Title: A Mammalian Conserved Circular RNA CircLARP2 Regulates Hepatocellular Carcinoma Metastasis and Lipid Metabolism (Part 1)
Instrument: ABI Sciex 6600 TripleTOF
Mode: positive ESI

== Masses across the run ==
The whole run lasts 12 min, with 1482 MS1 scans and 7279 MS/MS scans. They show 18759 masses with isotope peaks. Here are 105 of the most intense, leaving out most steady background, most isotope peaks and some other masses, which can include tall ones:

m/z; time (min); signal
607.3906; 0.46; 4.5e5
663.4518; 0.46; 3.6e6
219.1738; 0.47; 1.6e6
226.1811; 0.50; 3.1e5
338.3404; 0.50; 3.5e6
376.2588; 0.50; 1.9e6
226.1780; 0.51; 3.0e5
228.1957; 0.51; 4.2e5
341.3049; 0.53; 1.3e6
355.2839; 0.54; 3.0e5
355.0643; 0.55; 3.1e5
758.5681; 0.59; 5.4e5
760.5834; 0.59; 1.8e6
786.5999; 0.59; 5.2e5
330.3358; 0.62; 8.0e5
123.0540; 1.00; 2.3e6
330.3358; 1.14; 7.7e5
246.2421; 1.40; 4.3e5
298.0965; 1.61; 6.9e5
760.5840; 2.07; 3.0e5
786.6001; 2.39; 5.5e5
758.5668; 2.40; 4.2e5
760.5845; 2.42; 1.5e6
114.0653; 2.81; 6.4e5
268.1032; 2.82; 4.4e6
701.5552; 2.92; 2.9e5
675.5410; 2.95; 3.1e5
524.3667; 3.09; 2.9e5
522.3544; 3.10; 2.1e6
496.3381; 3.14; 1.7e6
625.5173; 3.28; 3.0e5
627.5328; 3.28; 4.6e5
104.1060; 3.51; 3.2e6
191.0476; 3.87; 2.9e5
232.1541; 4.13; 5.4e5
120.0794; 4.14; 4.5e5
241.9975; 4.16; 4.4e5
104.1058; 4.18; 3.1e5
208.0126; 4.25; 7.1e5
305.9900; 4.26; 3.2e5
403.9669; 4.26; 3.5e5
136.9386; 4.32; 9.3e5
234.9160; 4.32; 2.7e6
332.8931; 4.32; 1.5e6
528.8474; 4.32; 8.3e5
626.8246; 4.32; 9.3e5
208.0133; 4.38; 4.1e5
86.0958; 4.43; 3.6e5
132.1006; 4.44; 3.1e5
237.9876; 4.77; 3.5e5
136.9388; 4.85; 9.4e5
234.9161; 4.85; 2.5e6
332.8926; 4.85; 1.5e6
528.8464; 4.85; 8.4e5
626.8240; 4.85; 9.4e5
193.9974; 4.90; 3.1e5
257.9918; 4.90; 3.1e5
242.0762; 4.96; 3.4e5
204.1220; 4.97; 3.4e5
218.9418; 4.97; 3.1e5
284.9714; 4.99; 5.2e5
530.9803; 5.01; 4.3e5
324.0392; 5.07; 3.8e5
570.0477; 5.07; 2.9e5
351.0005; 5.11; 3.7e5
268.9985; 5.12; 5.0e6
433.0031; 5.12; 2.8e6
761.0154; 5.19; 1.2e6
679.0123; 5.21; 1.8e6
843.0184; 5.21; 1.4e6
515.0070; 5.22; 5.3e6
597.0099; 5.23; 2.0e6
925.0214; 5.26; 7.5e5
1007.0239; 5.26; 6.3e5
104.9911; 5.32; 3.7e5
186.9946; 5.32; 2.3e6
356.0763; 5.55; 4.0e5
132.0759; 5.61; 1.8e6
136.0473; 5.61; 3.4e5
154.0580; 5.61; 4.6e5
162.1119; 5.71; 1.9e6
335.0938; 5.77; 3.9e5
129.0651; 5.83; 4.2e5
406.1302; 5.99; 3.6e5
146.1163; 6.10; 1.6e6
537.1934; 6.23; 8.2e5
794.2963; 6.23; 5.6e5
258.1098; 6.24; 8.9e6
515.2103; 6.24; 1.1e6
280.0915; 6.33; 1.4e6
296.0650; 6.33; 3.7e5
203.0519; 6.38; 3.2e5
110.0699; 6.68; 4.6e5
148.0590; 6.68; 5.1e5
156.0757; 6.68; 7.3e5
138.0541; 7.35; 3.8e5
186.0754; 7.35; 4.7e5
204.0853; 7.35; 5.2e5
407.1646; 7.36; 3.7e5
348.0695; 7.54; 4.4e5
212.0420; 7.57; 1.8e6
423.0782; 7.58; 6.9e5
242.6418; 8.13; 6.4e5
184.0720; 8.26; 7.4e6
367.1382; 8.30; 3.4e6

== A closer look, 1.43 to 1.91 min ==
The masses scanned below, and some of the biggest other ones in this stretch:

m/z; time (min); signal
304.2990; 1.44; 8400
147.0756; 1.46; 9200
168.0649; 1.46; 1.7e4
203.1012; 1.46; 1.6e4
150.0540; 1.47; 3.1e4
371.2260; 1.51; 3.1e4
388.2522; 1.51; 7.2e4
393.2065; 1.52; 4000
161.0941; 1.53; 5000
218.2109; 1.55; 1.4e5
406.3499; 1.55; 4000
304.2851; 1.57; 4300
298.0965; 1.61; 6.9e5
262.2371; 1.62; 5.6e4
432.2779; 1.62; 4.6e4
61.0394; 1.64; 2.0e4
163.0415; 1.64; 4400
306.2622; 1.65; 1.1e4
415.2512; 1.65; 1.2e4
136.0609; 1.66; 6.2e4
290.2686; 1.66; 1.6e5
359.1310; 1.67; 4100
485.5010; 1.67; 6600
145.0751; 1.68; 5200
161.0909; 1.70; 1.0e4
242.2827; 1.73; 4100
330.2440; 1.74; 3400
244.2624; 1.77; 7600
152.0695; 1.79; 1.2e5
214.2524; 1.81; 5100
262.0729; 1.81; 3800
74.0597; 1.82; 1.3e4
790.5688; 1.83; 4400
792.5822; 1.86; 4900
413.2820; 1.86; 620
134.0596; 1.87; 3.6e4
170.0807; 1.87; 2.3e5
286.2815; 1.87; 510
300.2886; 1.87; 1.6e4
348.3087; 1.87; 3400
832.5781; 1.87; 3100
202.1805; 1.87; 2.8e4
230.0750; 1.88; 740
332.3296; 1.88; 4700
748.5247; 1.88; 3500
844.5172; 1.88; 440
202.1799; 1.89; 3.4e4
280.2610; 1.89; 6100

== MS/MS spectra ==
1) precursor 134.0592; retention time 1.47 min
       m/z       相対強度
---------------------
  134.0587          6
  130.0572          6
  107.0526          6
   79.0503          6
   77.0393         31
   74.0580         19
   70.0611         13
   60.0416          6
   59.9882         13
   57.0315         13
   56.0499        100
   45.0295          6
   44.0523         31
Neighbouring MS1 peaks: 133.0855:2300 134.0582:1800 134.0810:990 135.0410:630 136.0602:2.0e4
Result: The ion is C8H8NO+. A better scan would help confirm this.

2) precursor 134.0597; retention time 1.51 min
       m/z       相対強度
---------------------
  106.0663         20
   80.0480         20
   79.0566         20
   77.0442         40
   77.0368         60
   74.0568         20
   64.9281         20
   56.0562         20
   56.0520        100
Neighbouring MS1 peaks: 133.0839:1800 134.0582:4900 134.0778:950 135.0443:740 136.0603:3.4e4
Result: Fragments: 106.0663 C7H8N+, 80.0480 C5H6N+. Best ion formula, uncertain: C8H8NO+. Possibly formed in the source. Much of the strong signal is not assigned to this ion.

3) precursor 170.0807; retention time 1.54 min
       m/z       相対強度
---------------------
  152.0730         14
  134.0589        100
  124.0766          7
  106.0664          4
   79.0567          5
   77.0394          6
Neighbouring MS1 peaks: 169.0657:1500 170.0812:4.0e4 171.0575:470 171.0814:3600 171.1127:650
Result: The precursor loses H4O2 (two waters) to 134.0589. C8H11NO3, seen as [M+H]+. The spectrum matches pyridoxine, C(O)c1c(CO)cnc(C)c1O (MSI level 2). A positional isomer or stereoisomer could give the same spectrum. Belongs to Organoheterocyclic compounds > Pyridines and derivatives.

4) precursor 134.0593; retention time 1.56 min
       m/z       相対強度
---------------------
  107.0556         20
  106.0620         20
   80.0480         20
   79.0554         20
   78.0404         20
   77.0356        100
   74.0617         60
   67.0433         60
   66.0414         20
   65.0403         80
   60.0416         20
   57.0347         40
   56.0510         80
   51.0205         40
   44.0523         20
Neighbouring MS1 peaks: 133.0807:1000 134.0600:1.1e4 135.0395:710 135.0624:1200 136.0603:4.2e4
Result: Elutes with scan 3, whose fragments include this mass, so it may be a piece broken off in the ion source. Going by this scan only: Assigned product ions: 79.0554 C6H7+, 57.0347 C3H5O+. Best ion formula, uncertain: C8H8NO+. Possibly formed in the source. Much of the strong signal is not assigned to this ion.

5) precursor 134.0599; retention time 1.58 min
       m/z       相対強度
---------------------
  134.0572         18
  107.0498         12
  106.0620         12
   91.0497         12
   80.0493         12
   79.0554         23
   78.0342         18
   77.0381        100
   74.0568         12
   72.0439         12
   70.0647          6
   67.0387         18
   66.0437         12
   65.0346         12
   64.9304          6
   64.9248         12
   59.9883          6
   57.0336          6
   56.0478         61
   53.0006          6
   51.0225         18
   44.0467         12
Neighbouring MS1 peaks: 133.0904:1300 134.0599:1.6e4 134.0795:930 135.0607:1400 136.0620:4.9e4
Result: Appears at about the same time as scan 3, whose fragments include this mass, so it may be a piece formed before the scan. Going by this scan only: Ion C8H8NO+, likely [M+H]+ of C8H7NO; structure open. A better scan would help confirm this.
Possible structures for C8H7NO [M+H]+ (probability):
Isoindolin-1-one, OC1=NCc2ccccc21, p=0.26
2H-1,2-benzoxazine, C1=Cc2ccccc2ON1, p=0.08
not listed, p=0.66

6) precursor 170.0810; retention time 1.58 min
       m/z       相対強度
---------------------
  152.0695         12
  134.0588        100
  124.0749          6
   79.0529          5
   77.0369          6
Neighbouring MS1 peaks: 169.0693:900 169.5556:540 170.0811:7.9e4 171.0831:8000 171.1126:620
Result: Neutral losses: H2O (water) to 152.0695, H4O2 (two waters) to 134.0588. [M+H]+ of pyridoxine (C8H11NO3); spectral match. Cc1ncc(CO)c(CO)c1O. Belongs to Organoheterocyclic compounds > Pyridines and derivatives.

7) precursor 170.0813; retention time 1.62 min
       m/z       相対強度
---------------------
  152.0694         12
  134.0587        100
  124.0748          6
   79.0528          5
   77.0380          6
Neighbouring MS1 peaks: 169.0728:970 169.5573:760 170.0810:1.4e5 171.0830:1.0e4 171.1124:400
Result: The precursor loses H2O (water) to 152.0694, H4O2 (two waters) to 134.0587. [M+H]+ of pyridoxine (C8H11NO3); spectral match. Cc1ncc(CO)c(CO)c1O

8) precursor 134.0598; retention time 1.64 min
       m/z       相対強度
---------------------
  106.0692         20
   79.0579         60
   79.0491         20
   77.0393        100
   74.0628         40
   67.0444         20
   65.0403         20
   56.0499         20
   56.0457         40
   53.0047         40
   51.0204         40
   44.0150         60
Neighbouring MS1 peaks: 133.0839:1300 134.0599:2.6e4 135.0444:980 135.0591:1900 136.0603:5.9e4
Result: Comes out with scan 3, whose fragments include this mass, so it may be a piece broken off in the ion source. Without that clue: The ion is C8H8NO+. Possibly formed in the source. Much of the strong signal is not assigned to this ion.

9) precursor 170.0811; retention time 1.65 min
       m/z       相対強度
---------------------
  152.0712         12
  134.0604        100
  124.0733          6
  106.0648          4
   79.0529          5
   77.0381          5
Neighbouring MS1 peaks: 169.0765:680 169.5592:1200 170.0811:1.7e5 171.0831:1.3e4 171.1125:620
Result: The precursor loses H2O (water) to 152.0712, H4O2 (two waters) to 134.0604. C8H11NO3, seen as [M+H]+. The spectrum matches pyridoxine, Cc1ncc(CO)c(CO)c1O (MSI level 2). No standard was run, so an isomer is possible. (Organoheterocyclic compounds / Pyridines and derivatives)

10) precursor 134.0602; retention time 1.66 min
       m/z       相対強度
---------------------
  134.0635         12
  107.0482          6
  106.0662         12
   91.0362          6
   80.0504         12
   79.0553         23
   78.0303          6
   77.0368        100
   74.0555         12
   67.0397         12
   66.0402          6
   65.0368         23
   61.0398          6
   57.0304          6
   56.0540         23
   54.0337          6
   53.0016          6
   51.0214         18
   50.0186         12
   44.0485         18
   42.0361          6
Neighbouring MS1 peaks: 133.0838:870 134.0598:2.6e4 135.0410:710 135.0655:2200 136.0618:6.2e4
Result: Appears at about the same time as scan 3, whose fragments include this mass, so it may be a piece formed before the scan. Without that clue: The ion is C8H8NO+. A better scan would help confirm this. Much of the strong signal is not assigned to this ion.

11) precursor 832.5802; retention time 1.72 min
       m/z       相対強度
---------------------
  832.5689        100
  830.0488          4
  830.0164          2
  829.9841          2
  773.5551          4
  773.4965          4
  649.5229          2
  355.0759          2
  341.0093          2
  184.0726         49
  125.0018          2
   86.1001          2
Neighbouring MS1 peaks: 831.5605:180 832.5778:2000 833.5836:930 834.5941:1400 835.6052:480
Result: Fragments: 649.5229 C43H69O4+, 184.0726 C5H15NO4P+. Level 3: PC 40:7 | C48H82NO8P | [M+H]+. Sum composition; the individual chains are not resolved.

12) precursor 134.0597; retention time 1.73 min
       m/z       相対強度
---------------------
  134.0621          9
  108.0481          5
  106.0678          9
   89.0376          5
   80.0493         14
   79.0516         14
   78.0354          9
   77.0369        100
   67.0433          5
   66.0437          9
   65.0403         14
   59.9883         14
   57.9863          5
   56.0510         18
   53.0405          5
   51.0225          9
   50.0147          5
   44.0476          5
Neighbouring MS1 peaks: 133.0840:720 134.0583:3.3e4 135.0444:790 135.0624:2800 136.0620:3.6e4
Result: Elutes with scan 3, which has this ion among its fragments, so it may be a piece broken off in the ion source. From this scan alone: The ion is C8H8NO+. A better scan would help confirm this. Much of the strong signal is not assigned to this ion.

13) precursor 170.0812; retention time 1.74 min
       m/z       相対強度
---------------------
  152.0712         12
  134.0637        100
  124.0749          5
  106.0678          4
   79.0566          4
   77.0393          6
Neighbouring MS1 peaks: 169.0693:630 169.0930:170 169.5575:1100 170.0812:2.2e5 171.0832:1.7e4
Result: The ion is C8H12NO3+. Another ion of the same compound would help confirm this.

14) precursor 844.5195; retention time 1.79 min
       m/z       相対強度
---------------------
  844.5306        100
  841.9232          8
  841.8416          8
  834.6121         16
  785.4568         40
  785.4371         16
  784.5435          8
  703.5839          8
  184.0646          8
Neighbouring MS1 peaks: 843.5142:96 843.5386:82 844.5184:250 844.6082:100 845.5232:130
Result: Tentatively the lipid PC 38:6 (C46H80NO8P, [M+K]+). Another ion of the same compound would help confirm this.

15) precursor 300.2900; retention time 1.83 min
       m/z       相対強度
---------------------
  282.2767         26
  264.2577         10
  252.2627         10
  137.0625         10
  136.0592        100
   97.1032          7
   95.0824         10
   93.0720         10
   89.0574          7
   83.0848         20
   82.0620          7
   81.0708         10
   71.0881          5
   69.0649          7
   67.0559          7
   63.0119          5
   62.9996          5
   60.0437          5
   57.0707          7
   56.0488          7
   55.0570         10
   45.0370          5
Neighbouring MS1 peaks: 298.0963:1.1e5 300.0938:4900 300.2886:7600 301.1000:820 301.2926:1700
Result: Fragment formulas: 282.2767 C18H36NO+, 83.0848 C6H11+. Best ion formula, uncertain: C18H38NO2+. Much of the strong signal is not assigned to this ion.

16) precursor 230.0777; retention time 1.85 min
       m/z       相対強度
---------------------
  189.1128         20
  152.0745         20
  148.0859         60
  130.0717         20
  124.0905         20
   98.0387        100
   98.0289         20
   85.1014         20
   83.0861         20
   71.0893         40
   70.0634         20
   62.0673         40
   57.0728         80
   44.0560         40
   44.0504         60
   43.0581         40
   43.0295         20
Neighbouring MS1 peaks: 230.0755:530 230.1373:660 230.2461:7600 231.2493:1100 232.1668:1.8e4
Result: Fragments with one fitting formula: 83.0861 C6H11+, 44.0504 C2H6N+. The spectrum may be mixed.

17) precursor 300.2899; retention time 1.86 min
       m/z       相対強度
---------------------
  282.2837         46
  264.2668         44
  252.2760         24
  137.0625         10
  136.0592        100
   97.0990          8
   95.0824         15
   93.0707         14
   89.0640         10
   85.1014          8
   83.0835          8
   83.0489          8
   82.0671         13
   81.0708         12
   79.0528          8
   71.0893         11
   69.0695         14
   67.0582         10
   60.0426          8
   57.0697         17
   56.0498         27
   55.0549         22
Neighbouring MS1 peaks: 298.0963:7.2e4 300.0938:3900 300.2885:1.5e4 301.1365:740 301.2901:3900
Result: Fragments: 264.2668 C18H34N+, 56.0498 C3H6N+, 55.0549 C4H7+. The ion is C18H38NO2+.

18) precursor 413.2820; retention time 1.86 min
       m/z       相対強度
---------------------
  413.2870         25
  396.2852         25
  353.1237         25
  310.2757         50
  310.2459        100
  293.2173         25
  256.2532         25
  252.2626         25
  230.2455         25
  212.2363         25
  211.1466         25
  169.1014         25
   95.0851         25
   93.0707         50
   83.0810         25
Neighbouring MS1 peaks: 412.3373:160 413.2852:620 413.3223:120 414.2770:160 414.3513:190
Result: Formula candidates: C22H41N2O3S+, score 0.14. Fragments with one fitting formula: 169.1014 C13H13+, 93.0707 C7H9+.

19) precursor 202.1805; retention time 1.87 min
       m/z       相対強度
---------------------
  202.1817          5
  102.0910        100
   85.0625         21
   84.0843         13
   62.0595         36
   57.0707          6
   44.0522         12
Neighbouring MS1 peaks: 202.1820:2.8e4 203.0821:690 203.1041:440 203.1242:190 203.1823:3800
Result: Assigned product ions: 102.0910 C5H12NO+, 62.0595 C2H8NO+, 57.0707 C4H9+. [M+H]+, C11H23NO2, C1(O)CC(C)(C)N(CCO)C(C)(C)C1, 4-Hydroxy-1-(2-hydroxyethyl)-2,2,6,6-tetramethylpiperidine [level 2] No standard was run, so an isomer is possible.

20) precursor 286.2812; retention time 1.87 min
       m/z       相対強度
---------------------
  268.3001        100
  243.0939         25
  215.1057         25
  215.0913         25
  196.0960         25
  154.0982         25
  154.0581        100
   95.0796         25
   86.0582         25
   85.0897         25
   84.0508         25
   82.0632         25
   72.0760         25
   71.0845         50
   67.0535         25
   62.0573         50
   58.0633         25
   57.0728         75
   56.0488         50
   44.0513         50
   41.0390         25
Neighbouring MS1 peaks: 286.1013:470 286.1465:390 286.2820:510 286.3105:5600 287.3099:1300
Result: Fragments with one fitting formula: 71.0845 C5H11+, 56.0488 C3H6N+, 41.0390 C3H5+. The spectrum may be mixed.

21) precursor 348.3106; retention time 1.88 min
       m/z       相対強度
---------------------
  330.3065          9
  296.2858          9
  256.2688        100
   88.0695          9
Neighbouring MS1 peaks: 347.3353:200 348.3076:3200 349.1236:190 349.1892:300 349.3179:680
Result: The ion is C19H42NO4+. A better scan would help confirm this. Much of the strong signal is not assigned to this ion.

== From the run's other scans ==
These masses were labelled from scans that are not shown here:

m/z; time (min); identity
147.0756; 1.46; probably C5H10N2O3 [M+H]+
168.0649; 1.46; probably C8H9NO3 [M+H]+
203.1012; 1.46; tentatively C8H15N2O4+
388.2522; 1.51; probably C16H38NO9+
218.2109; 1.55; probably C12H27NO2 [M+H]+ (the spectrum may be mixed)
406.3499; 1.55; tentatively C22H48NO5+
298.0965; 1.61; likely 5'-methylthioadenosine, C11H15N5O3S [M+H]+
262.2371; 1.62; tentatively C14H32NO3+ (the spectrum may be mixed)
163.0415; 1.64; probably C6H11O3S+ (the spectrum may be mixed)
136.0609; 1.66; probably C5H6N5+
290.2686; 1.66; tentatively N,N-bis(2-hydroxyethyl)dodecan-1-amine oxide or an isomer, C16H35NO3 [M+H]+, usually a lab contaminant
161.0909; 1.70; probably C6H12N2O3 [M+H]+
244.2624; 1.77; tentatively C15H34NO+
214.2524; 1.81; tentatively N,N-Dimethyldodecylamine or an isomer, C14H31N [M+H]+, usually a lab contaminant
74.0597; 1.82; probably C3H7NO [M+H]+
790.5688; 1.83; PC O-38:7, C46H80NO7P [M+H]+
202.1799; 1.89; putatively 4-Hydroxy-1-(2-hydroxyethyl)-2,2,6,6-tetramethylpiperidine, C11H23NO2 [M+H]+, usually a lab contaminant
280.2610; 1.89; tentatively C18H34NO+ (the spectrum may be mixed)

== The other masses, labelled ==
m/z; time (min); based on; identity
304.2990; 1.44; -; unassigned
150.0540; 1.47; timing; probably [M+H-H2O]+ of the molecule that gives 168.0649 (C8H9NO3)
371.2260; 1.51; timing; probably [M+H]+ of the molecule that gives 388.2522 (C16H34O9)
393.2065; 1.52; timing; probably [M+Na]+ of the molecule that gives 388.2522 (C16H34O9)
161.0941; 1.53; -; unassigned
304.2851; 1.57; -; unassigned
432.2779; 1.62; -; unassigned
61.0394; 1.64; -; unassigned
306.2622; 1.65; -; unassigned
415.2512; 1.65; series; probably an ethoxylated polymer, one of a series with steps of C2H4O
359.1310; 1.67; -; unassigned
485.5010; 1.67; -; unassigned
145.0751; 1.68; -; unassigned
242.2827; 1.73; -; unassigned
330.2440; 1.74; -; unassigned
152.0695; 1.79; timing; probably [M+H-H2O]+ of the molecule that gives 170.0807 (putatively pyridoxine)
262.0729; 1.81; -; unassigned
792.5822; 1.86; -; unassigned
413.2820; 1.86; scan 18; unassigned
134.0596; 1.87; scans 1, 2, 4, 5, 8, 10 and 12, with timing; C8H8NO+, probably an in-source fragment of the molecule that gives 170.0807 (putatively pyridoxine)
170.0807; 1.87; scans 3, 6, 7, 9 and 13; putatively pyridoxine, C8H11NO3 [M+H]+
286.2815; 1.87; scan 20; unassigned
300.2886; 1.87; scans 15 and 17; tentatively C18H38NO2+ (the spectrum may be mixed)
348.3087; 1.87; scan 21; probably C19H42NO4+ (the spectrum may be mixed)
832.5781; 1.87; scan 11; PC 40:7, C48H82NO8P [M+H]+
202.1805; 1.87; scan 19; putatively 4-Hydroxy-1-(2-hydroxyethyl)-2,2,6,6-tetramethylpiperidine, C11H23NO2 [M+H]+, usually a lab contaminant
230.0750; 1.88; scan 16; unassigned
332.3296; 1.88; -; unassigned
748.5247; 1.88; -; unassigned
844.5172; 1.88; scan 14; tentatively PC 38:6, C46H80NO8P [M+K]+

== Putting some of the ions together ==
- At 1.46 min, 2 masses probably come from one molecule, C8H9NO3: 168.0649 [M+H]+ and 150.0540 [M+H-H2O]+.
- At 1.51 min, 3 masses probably come from one molecule, C16H34O9: 388.2522 [M+NH4]+, 371.2260 [M+H]+ and 393.2065 [M+Na]+.
- At 1.87 min, 3 masses probably come from one molecule, putatively pyridoxine (C8H11NO3): 170.0807 [M+H]+, 152.0695 [M+H-H2O]+ and 134.0596 fragment.